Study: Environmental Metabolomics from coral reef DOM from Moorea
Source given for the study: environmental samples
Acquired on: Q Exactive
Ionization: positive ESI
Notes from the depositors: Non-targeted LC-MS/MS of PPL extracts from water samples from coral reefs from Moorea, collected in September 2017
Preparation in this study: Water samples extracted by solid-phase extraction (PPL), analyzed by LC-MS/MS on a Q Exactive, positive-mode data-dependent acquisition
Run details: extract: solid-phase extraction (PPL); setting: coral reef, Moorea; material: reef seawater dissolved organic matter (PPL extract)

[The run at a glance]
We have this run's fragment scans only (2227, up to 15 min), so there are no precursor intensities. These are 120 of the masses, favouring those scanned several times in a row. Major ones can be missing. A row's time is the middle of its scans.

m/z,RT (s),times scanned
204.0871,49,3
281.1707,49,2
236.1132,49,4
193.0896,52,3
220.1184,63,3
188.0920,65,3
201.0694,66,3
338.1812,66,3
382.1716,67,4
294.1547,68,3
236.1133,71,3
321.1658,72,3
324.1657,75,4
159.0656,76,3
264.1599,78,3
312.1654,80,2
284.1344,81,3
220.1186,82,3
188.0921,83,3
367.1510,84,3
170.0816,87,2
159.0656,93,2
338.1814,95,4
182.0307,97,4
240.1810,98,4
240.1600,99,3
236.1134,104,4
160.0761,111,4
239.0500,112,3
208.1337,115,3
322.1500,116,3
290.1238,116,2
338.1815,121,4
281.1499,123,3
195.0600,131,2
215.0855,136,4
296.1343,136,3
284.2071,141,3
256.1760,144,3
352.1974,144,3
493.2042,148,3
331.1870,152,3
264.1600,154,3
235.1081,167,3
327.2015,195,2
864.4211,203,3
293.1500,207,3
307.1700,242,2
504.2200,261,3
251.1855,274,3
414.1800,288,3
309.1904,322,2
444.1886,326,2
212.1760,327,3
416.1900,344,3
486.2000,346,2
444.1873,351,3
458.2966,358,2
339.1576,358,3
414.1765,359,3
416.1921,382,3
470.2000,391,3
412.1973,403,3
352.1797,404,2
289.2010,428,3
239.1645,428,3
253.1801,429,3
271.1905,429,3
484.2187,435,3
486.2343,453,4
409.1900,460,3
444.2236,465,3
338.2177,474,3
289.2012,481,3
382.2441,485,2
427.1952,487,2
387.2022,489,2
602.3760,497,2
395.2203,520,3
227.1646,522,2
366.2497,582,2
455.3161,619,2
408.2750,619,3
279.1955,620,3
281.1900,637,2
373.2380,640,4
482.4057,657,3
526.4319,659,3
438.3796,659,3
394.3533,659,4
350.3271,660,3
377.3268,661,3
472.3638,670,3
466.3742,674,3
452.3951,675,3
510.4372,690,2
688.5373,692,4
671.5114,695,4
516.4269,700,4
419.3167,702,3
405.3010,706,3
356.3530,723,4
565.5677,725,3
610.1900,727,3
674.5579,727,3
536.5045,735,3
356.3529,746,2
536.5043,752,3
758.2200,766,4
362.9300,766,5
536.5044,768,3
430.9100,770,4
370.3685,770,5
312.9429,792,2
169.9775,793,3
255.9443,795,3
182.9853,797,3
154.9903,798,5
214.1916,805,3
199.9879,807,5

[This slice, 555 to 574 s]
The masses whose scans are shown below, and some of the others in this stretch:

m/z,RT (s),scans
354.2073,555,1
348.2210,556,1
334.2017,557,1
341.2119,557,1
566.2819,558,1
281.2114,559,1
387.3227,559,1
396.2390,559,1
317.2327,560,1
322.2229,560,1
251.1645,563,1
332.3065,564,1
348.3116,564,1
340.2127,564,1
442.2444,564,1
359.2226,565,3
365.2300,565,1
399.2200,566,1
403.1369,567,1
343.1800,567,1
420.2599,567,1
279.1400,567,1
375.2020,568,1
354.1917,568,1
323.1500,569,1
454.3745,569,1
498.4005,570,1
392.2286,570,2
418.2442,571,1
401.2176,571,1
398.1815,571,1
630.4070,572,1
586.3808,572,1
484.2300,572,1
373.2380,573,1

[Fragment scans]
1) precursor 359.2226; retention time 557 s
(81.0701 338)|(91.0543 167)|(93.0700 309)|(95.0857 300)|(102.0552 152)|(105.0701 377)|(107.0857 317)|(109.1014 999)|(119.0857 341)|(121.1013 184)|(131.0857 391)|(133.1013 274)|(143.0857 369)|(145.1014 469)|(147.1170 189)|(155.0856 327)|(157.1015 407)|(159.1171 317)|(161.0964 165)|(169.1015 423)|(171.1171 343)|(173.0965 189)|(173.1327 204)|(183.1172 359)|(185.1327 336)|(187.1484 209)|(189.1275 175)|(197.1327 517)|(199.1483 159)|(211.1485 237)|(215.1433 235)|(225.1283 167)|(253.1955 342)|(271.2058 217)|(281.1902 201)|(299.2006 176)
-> The ion is C22H31O4+.
Annotated peaks: m/z 299.2006 C20H27O2+; m/z 281.1902 C20H25O+; m/z 271.2058 C19H27O+; m/z 253.1955 C19H25+; m/z 225.1283 C16H17O+; m/z 215.1433 C15H19O+; m/z 211.1485 C16H19+; m/z 199.1483 C15H19+; m/z 197.1327 C15H17+; m/z 189.1275 C13H17O+; m/z 187.1484 C14H19+; m/z 185.1327 C14H17+; m/z 183.1172 C14H15+; m/z 173.1327 C13H17+; m/z 173.0965 C12H13O+; m/z 171.1171 C13H15+; m/z 169.1015 C13H13+; m/z 161.0964 C11H13O+; m/z 159.1171 C12H15+; m/z 157.1015 C12H13+; m/z 155.0856 C12H11+; m/z 147.1170 C11H15+; m/z 145.1014 C11H13+; m/z 143.0857 C11H11+; m/z 133.1013 C10H13+; m/z 131.0857 C10H11+; m/z 121.1013 C9H13+; m/z 119.0857 C9H11+; m/z 109.1014 C8H13+; m/z 107.0857 C8H11+; m/z 105.0701 C8H9+; m/z 95.0857 C7H11+; m/z 93.0700 C7H9+; m/z 91.0543 C7H7+; m/z 81.0701 C6H9+

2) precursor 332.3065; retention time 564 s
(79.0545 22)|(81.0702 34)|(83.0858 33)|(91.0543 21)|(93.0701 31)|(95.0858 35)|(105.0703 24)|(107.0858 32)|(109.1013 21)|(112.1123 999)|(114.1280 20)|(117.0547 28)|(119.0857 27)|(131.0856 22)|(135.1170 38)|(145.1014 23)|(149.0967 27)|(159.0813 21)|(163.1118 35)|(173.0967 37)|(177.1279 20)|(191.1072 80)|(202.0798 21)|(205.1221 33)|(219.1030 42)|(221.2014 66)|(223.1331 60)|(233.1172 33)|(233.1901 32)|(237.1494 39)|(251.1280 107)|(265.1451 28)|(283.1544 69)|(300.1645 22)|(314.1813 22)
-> Fragments with one fitting formula: 112.1123 C7H14N+. Candidate ion formulas, none certain: C21H38N3+, score 0.23.

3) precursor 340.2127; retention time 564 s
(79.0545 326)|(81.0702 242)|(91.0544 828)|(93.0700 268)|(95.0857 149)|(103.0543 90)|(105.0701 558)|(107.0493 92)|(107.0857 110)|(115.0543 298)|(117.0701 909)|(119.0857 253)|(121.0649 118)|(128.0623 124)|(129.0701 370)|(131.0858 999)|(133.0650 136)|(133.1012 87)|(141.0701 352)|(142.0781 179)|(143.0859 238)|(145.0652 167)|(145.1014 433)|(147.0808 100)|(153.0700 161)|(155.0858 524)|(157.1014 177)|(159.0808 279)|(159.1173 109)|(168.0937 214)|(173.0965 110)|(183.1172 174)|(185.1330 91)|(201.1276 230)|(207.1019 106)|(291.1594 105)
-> Ion C18H30NO5+, likely [M+NH4]+ of C18H26O5; structure open.
Annotated peaks: m/z 291.1594 C17H23O4+; m/z 207.1019 C12H15O3+; m/z 185.1330 C14H17+; m/z 183.1172 C14H15+; m/z 173.0965 C12H13O+; m/z 168.0937 C13H12+•; m/z 159.1173 C12H15+; m/z 159.0808 C11H11O+; m/z 157.1014 C12H13+; m/z 155.0858 C12H11+; m/z 153.0700 C12H9+; m/z 147.0808 C10H11O+; m/z 145.1014 C11H13+; m/z 145.0652 C10H9O+; m/z 143.0859 C11H11+; m/z 142.0781 C11H10+•; m/z 141.0701 C11H9+; m/z 133.1012 C10H13+; m/z 133.0650 C9H9O+; m/z 131.0858 C10H11+; m/z 129.0701 C10H9+; m/z 128.0623 C10H8+•; m/z 121.0649 C8H9O+; m/z 119.0857 C9H11+; m/z 117.0701 C9H9+; m/z 115.0543 C9H7+; m/z 107.0857 C8H11+; m/z 107.0493 C7H7O+; m/z 105.0701 C8H9+; m/z 103.0543 C8H7+; m/z 95.0857 C7H11+; m/z 93.0700 C7H9+; m/z 91.0544 C7H7+; m/z 81.0702 C6H9+; m/z 79.0545 C6H7+

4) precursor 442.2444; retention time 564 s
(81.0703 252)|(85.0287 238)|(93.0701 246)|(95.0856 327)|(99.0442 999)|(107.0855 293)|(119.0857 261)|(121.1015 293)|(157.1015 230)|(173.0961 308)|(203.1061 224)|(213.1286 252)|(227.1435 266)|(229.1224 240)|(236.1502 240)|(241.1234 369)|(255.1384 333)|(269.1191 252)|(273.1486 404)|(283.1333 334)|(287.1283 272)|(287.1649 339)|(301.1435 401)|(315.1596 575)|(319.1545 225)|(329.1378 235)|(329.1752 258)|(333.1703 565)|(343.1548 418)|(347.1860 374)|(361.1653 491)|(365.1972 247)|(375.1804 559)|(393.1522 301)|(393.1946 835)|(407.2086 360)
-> The ion is C22H36NO8+.
Annotated peaks: m/z 375.1804 C21H27O6+; m/z 365.1972 C20H29O6+; m/z 361.1653 C20H25O6+; m/z 347.1860 C20H27O5+; m/z 343.1548 C20H23O5+; m/z 333.1703 C19H25O5+; m/z 329.1752 C20H25O4+; m/z 315.1596 C19H23O4+; m/z 241.1234 C16H17O2+; m/z 236.1502 C10H22NO5+; m/z 229.1224 C15H17O2+; m/z 227.1435 C16H19O+; m/z 213.1286 C15H17O+; m/z 203.1061 C13H15O2+; m/z 173.0961 C12H13O+; m/z 157.1015 C12H13+; m/z 121.1015 C9H13+; m/z 119.0857 C9H11+; m/z 107.0855 C8H11+; m/z 99.0442 C5H7O2+; m/z 95.0856 C7H11+; m/z 93.0701 C7H9+; m/z 85.0287 C4H5O2+; m/z 81.0703 C6H9+

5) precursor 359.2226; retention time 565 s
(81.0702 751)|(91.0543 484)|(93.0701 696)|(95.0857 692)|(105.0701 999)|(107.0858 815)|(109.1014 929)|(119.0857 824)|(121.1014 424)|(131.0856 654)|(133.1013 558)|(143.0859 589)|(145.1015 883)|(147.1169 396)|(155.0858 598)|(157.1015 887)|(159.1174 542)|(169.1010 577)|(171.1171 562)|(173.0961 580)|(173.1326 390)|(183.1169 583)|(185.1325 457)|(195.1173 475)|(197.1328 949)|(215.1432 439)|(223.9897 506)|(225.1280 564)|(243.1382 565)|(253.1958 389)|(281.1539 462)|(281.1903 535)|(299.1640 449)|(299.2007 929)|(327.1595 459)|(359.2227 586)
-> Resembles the [M+H-H2O]+ spectrum of Iloprost (CC#CCC(C)C(O)C=CC1C(O)CC2CC(=CCCCC(=O)O)CC21, m/z 343.2268); the precursor differs by +O. Ion formula C22H31O4+. The formula is firmer than the structure.
Annotated peaks: m/z 359.2227 precursor; m/z 225.1280 C16H17O+; m/z 215.1432 C15H19O+; m/z 197.1328 C15H17+; m/z 195.1173 C15H15+; m/z 185.1325 C14H17+; m/z 183.1169 C14H15+; m/z 173.1326 C13H17+; m/z 173.0961 C12H13O+; m/z 171.1171 C13H15+; m/z 169.1010 C13H13+; m/z 159.1174 C12H15+; m/z 157.1015 C12H13+; m/z 155.0858 C12H11+; m/z 147.1169 C11H15+; m/z 145.1015 C11H13+; m/z 143.0859 C11H11+; m/z 133.1013 C10H13+; m/z 131.0856 C10H11+; m/z 121.1014 C9H13+; m/z 119.0857 C9H11+; m/z 109.1014 C8H13+; m/z 107.0858 C8H11+; m/z 105.0701 C8H9+; m/z 95.0857 C7H11+; m/z 93.0701 C7H9+; m/z 91.0543 C7H7+; m/z 81.0702 C6H9+

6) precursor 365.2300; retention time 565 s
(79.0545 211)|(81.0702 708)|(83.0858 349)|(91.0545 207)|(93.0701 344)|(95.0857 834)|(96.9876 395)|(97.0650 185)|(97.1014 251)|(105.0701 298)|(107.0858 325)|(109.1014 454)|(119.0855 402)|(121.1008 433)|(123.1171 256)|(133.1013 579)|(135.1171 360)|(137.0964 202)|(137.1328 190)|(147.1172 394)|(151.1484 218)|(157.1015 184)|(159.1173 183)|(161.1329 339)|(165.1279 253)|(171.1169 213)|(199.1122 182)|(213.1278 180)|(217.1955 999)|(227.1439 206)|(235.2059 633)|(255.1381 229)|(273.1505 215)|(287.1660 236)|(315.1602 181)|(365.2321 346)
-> Fragments with one fitting formula: 171.1169 C13H15+, 165.1279 C11H17O+, 161.1329 C12H17+, 159.1173 C12H15+, 157.1015 C12H13+, 151.1484 C11H19+, 147.1172 C11H15+, 137.1328 C10H17+, 137.0964 C9H13O+, 135.1171 C10H15+, 133.1013 C10H13+, 123.1171 C9H15+, 119.0855 C9H11+, 109.1014 C8H13+, 107.0858 C8H11+, 105.0701 C8H9+, 97.1014 C7H13+, 97.0650 C6H9O+, 95.0857 C7H11+, 93.0701 C7H9+, 91.0545 C7H7+, 83.0858 C6H11+, 81.0702 C6H9+, 79.0545 C6H7+. Commonly read as 91.0545 (benzyl or tropylium), though other structures fit.

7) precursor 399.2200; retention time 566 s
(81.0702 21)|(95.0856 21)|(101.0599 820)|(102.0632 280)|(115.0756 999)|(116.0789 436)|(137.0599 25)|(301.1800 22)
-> Fragments with one fitting formula: 115.0756 C6H11O2+, 101.0599 C5H9O2+.

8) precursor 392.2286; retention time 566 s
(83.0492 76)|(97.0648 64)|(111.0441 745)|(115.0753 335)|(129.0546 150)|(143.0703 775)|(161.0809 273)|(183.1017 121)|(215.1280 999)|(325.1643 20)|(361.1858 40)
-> Ion C18H34NO8+, likely [M+NH4]+ of C18H30O8; structure open.
Annotated peaks: m/z 361.1858 C17H29O8+; m/z 215.1280 C11H19O4+; m/z 183.1017 C10H15O3+; m/z 161.0809 C7H13O4+; m/z 143.0703 C7H11O3+; m/z 129.0546 C6H9O3+; m/z 115.0753 C6H11O2+; m/z 111.0441 C6H7O2+; m/z 97.0648 C6H9O+; m/z 83.0492 C5H7O+
Structure candidates for C18H30O8 [M+NH4]+, most likely first: COC(=O)CCCCC(=O)OCCCCOC(=O)CCCCC(=O)OC 27%; something else 73%

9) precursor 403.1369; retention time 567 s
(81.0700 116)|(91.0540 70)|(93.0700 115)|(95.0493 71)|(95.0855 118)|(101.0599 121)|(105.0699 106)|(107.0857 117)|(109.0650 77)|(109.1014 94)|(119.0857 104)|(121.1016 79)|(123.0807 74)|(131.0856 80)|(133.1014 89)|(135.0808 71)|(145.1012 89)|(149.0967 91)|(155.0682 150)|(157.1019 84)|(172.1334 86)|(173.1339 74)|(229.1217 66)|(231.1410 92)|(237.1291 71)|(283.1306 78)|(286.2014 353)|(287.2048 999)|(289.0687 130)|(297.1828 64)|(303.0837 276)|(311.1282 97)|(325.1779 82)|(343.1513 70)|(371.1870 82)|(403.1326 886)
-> Fragments with one fitting formula: 172.1334 C9H18NO2+, 157.1019 C12H13+, 149.0967 C10H13O+, 145.1012 C11H13+, 135.0808 C9H11O+, 133.1014 C10H13+, 131.0856 C10H11+, 123.0807 C8H11O+, 121.1016 C9H13+, 119.0857 C9H11+, 109.1014 C8H13+, 109.0650 C7H9O+, 107.0857 C8H11+, 105.0699 C8H9+, 101.0599 C5H9O2+, 95.0855 C7H11+, 95.0493 C6H7O+, 93.0700 C7H9+, 91.0540 C7H7+, 81.0700 C6H9+.

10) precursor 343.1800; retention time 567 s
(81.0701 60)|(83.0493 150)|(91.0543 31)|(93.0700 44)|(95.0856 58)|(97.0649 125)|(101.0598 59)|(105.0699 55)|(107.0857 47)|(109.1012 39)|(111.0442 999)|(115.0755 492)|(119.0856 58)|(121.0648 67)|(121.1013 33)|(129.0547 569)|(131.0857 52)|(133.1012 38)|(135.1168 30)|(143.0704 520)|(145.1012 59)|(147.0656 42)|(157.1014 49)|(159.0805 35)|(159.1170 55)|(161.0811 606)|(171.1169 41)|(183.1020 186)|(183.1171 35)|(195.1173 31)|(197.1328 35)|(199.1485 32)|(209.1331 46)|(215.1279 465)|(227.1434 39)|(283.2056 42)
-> Fragments with one fitting formula: 159.1170 C12H15+, 145.1012 C11H13+, 143.0704 C7H11O3+, 131.0857 C10H11+, 129.0547 C6H9O3+, 121.0648 C8H9O+, 119.0856 C9H11+, 115.0755 C6H11O2+, 111.0442 C6H7O2+, 105.0699 C8H9+, 101.0598 C5H9O2+, 97.0649 C6H9O+, 95.0856 C7H11+, 83.0493 C5H7O+, 81.0701 C6H9+. Candidate ion formulas, none certain: C14H31O7S+, score 0.22.

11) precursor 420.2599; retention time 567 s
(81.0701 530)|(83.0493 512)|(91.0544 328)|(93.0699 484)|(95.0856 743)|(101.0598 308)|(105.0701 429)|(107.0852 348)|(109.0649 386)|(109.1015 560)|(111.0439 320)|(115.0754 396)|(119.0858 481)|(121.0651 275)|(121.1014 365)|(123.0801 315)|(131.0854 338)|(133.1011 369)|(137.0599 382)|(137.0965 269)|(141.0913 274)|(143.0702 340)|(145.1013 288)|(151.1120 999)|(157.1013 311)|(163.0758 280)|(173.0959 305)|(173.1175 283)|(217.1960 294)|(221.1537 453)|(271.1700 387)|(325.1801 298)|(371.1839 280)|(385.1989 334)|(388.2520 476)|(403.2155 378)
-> The ion is C20H38NO8+.
Annotated peaks: m/z 271.1700 C18H23O2+; m/z 221.1537 C14H21O2+; m/z 217.1960 C16H25+; m/z 173.1175 C9H17O3+; m/z 173.0959 C12H13O+; m/z 163.0758 C10H11O2+; m/z 157.1013 C12H13+; m/z 151.1120 C10H15O+; m/z 145.1013 C11H13+; m/z 143.0702 C7H11O3+; m/z 141.0913 C8H13O2+; m/z 137.0965 C9H13O+; m/z 137.0599 C8H9O2+; m/z 133.1011 C10H13+; m/z 131.0854 C10H11+; m/z 123.0801 C8H11O+; m/z 121.1014 C9H13+; m/z 121.0651 C8H9O+; m/z 119.0858 C9H11+; m/z 115.0754 C6H11O2+; m/z 111.0439 C6H7O2+; m/z 109.1015 C8H13+; m/z 109.0649 C7H9O+; m/z 107.0852 C8H11+; m/z 105.0701 C8H9+; m/z 101.0598 C5H9O2+; m/z 95.0856 C7H11+; m/z 93.0699 C7H9+; m/z 91.0544 C7H7+; m/z 83.0493 C5H7O+; m/z 81.0701 C6H9+

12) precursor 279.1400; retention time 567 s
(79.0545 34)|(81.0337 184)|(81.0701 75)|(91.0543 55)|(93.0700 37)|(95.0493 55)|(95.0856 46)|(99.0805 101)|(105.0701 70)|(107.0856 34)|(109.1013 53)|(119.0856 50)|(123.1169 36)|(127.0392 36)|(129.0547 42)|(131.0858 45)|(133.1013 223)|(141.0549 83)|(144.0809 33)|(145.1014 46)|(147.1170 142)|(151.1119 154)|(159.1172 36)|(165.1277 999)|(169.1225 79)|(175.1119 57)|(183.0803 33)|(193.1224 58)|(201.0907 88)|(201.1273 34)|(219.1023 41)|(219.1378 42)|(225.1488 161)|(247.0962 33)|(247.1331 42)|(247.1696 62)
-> Fragments with one fitting formula: 169.1225 C10H17O2+, 165.1277 C11H17O+, 151.1119 C10H15O+, 147.1170 C11H15+, 133.1013 C10H13+, 109.1013 C8H13+, 105.0701 C8H9+, 99.0805 C6H11O+, 95.0493 C6H7O+, 91.0543 C7H7+, 81.0701 C6H9+, 81.0337 C5H5O+.

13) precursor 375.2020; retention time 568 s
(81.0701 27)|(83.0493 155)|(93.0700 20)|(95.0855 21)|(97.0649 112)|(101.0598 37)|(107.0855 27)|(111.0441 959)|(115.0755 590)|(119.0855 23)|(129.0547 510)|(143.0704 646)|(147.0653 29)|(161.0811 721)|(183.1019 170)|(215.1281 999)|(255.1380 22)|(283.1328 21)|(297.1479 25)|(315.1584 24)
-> Elutes with scan 8, and the two masses fit one molecule, C18H30O8, as [M+NH4]+ there and [M+H]+ here. So this ion is probably C18H31O8+.
Annotated peaks: m/z 215.1281 C11H19O4+; m/z 183.1019 C10H15O3+; m/z 161.0811 C7H13O4+; m/z 143.0704 C7H11O3+; m/z 129.0547 C6H9O3+; m/z 115.0755 C6H11O2+; m/z 111.0441 C6H7O2+; m/z 97.0649 C6H9O+; m/z 83.0493 C5H7O+
Structure candidates for C18H30O8 [M+H]+, most likely first: COC(=O)CCCCC(=O)OCCCCOC(=O)CCCCC(=O)OC 16%; something else 84%

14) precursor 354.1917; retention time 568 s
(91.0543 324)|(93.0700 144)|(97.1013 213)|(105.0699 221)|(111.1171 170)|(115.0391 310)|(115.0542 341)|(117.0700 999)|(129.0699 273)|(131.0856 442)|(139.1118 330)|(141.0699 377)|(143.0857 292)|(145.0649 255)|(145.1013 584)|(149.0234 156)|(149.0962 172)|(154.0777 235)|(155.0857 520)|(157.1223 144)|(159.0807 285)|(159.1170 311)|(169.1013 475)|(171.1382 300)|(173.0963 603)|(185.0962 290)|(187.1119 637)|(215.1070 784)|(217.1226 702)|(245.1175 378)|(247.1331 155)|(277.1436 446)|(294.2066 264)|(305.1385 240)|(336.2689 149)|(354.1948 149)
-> The ion is C18H28NO6+.
Annotated peaks: m/z 354.1948 precursor; m/z 305.1385 C17H21O5+; m/z 277.1436 C16H21O4+; m/z 247.1331 C15H19O3+; m/z 245.1175 C15H17O3+; m/z 217.1226 C14H17O2+; m/z 187.1119 C13H15O+; m/z 185.0962 C13H13O+; m/z 173.0963 C12H13O+; m/z 171.1382 C10H19O2+; m/z 169.1013 C13H13+; m/z 159.1170 C12H15+; m/z 159.0807 C11H11O+; m/z 157.1223 C9H17O2+; m/z 155.0857 C12H11+; m/z 154.0777 C12H10+•; m/z 149.0962 C10H13O+; m/z 149.0234 C8H5O3+; m/z 145.1013 C11H13+; m/z 145.0649 C10H9O+; m/z 143.0857 C11H11+; m/z 141.0699 C11H9+; m/z 139.1118 C9H15O+; m/z 131.0856 C10H11+; m/z 129.0699 C10H9+; m/z 117.0700 C9H9+; m/z 115.0542 C9H7+; m/z 115.0391 C5H7O3+; m/z 111.1171 C8H15+; m/z 105.0699 C8H9+; m/z 97.1013 C7H13+; m/z 93.0700 C7H9+; m/z 91.0543 C7H7+

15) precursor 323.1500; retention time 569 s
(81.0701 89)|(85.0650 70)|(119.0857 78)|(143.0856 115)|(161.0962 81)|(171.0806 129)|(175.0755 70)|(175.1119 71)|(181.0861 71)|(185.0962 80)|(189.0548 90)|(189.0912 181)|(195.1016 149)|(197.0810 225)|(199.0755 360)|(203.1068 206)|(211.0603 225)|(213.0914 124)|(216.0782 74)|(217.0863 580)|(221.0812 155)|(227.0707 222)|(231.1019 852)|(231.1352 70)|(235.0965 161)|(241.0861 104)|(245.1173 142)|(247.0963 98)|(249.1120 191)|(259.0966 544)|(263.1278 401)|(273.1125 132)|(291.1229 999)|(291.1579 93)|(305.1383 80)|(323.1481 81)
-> Tentatively COC(=O)CCC(C)=CCC1=C(C)C(=O)C(OC)=C(OC)C1=O or a related isomer (C17H22O6, [M+H]+).
Annotated peaks: m/z 323.1481 precursor; m/z 305.1383 C17H21O5+; m/z 291.1229 C16H19O5+; m/z 273.1125 C16H17O4+; m/z 263.1278 C15H19O4+; m/z 259.0966 C15H15O4+; m/z 249.1120 C14H17O4+; m/z 247.0963 C14H15O4+; m/z 245.1173 C15H17O3+; m/z 241.0861 C15H13O3+; m/z 235.0965 C13H15O4+; m/z 231.1019 C14H15O3+; m/z 227.0707 C14H11O3+; m/z 221.0812 C12H13O4+; m/z 217.0863 C13H13O3+; m/z 213.0914 C14H13O2+; m/z 211.0603 C10H11O5+; m/z 203.1068 C13H15O2+; m/z 197.0810 C10H13O4+; m/z 195.1016 C11H15O3+; m/z 189.0912 C12H13O2+; m/z 189.0548 C11H9O3+; m/z 185.0962 C13H13O+; m/z 181.0861 C10H13O3+; m/z 175.1119 C12H15O+; m/z 175.0755 C11H11O2+; m/z 171.0806 C12H11O+; m/z 161.0962 C11H13O+; m/z 143.0856 C11H11+; m/z 119.0857 C9H11+; m/z 85.0650 C5H9O+; m/z 81.0701 C6H9+
Structure candidates for C17H22O6 [M+H]+, most likely first: COC(=O)CCC(C)=CCC1=C(C)C(=O)C(OC)=C(OC)C1=O 35%; COC(=O)C1CCC(C2=C(C)C(=O)C(OC)=C(OC)C2=O)CC1 3%; something else 62%

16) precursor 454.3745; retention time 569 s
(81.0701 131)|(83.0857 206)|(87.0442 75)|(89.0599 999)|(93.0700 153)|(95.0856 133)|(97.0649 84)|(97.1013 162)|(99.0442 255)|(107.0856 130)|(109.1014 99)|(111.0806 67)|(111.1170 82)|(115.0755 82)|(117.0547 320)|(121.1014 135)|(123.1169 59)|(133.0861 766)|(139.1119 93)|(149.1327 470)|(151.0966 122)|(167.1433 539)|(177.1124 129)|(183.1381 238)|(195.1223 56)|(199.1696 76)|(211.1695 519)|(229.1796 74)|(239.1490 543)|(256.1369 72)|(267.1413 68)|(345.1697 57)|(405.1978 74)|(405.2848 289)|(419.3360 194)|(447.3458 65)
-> Tentatively CCCCCCCCCCCOCCOCCOCCOCCOCCOCCO or a related isomer (C23H48O7, [M+NH4]+).
Annotated peaks: m/z 419.3360 C23H47O6+; m/z 239.1490 C10H23O6+; m/z 229.1796 C13H25O3+; m/z 211.1695 C13H23O2+; m/z 199.1696 C12H23O2+; m/z 195.1223 C8H19O5+; m/z 183.1381 C11H19O2+; m/z 177.1124 C8H17O4+; m/z 167.1433 C11H19O+; m/z 151.0966 C6H15O4+; m/z 149.1327 C11H17+; m/z 139.1119 C9H15O+; m/z 133.0861 C6H13O3+; m/z 123.1169 C9H15+; m/z 121.1014 C9H13+; m/z 117.0547 C5H9O3+; m/z 115.0755 C6H11O2+; m/z 111.1170 C8H15+; m/z 111.0806 C7H11O+; m/z 109.1014 C8H13+; m/z 107.0856 C8H11+; m/z 99.0442 C5H7O2+; m/z 97.1013 C7H13+; m/z 97.0649 C6H9O+; m/z 95.0856 C7H11+; m/z 93.0700 C7H9+; m/z 89.0599 C4H9O2+; m/z 87.0442 C4H7O2+; m/z 83.0857 C6H11+; m/z 81.0701 C6H9+

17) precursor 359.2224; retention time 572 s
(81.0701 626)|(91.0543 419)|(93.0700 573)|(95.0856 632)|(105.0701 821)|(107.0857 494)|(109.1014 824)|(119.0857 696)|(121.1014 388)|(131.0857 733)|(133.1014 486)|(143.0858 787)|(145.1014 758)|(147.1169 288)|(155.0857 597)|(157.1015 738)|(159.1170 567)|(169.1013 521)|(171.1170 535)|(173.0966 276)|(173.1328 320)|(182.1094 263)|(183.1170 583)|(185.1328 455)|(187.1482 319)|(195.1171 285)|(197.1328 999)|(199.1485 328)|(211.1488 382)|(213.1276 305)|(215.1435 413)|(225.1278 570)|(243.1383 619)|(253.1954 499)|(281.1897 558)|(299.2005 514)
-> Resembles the [M+H-H2O]+ spectrum of Iloprost (CC#CCC(C)C(O)C=CC1C(O)CC2CC(=CCCCC(=O)O)CC21, m/z 343.2268); the precursor differs by +O. Ion formula C22H31O4+. Treat the relationship as a lead only.
Annotated peaks: m/z 225.1278 C16H17O+; m/z 215.1435 C15H19O+; m/z 213.1276 C15H17O+; m/z 211.1488 C16H19+; m/z 199.1485 C15H19+; m/z 197.1328 C15H17+; m/z 195.1171 C15H15+; m/z 185.1328 C14H17+; m/z 183.1170 C14H15+; m/z 173.1328 C13H17+; m/z 173.0966 C12H13O+; m/z 171.1170 C13H15+; m/z 169.1013 C13H13+; m/z 159.1170 C12H15+; m/z 157.1015 C12H13+; m/z 155.0857 C12H11+; m/z 147.1169 C11H15+; m/z 145.1014 C11H13+; m/z 143.0858 C11H11+; m/z 133.1014 C10H13+; m/z 131.0857 C10H11+; m/z 121.1014 C9H13+; m/z 119.0857 C9H11+; m/z 109.1014 C8H13+; m/z 107.0857 C8H11+; m/z 105.0701 C8H9+; m/z 95.0856 C7H11+; m/z 93.0700 C7H9+; m/z 91.0543 C7H7+; m/z 81.0701 C6H9+

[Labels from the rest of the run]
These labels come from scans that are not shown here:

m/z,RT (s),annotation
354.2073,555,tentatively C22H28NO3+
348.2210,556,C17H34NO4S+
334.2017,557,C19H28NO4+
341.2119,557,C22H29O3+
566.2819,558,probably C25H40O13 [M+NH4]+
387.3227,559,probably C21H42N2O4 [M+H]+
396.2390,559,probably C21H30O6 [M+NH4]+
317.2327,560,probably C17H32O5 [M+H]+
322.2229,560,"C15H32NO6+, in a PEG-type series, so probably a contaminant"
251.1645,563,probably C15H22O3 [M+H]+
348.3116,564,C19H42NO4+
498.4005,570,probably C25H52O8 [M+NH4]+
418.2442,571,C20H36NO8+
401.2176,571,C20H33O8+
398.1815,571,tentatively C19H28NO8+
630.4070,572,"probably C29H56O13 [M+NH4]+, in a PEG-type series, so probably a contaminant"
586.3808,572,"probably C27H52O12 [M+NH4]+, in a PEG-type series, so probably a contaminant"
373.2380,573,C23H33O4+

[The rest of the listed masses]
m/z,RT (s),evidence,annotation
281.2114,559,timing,probably [M+H-2H2O]+ of the molecule that gives 317.2327 (C17H32O5)
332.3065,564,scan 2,unassigned
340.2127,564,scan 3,probably C18H26O5 [M+NH4]+
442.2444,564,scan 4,C22H36NO8+
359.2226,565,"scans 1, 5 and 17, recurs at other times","C22H31O4+ (perhaps background, or a peak's tail)"
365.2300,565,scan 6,unassigned
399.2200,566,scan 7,unassigned
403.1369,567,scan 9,unassigned
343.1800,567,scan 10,unassigned
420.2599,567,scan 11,C20H38NO8+
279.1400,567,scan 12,unassigned
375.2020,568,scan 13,probably C18H30O8 [M+H]+
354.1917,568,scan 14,C18H28NO6+
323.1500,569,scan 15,"tentatively COC(=O)CCC(C)=CCC1=C(C)C(=O)C(OC)=C(OC)C1=O or an isomer, C17H22O6 [M+H]+"
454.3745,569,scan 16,"tentatively CCCCCCCCCCCOCCOCCOCCOCCOCCOCCO or an isomer, C23H48O7 [M+NH4]+, usually a lab contaminant"
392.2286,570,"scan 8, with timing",probably [M+NH4]+ of the molecule that gives 375.2020 (C18H30O8)
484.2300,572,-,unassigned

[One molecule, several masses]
- At 560 s, 2 masses probably come from one molecule, C17H32O5: 317.2327 [M+H]+ and 281.2114 [M+H-2H2O]+.
- At 568 s, 2 masses probably come from one molecule, C18H30O8: 375.2020 [M+H]+ and 392.2286 [M+NH4]+.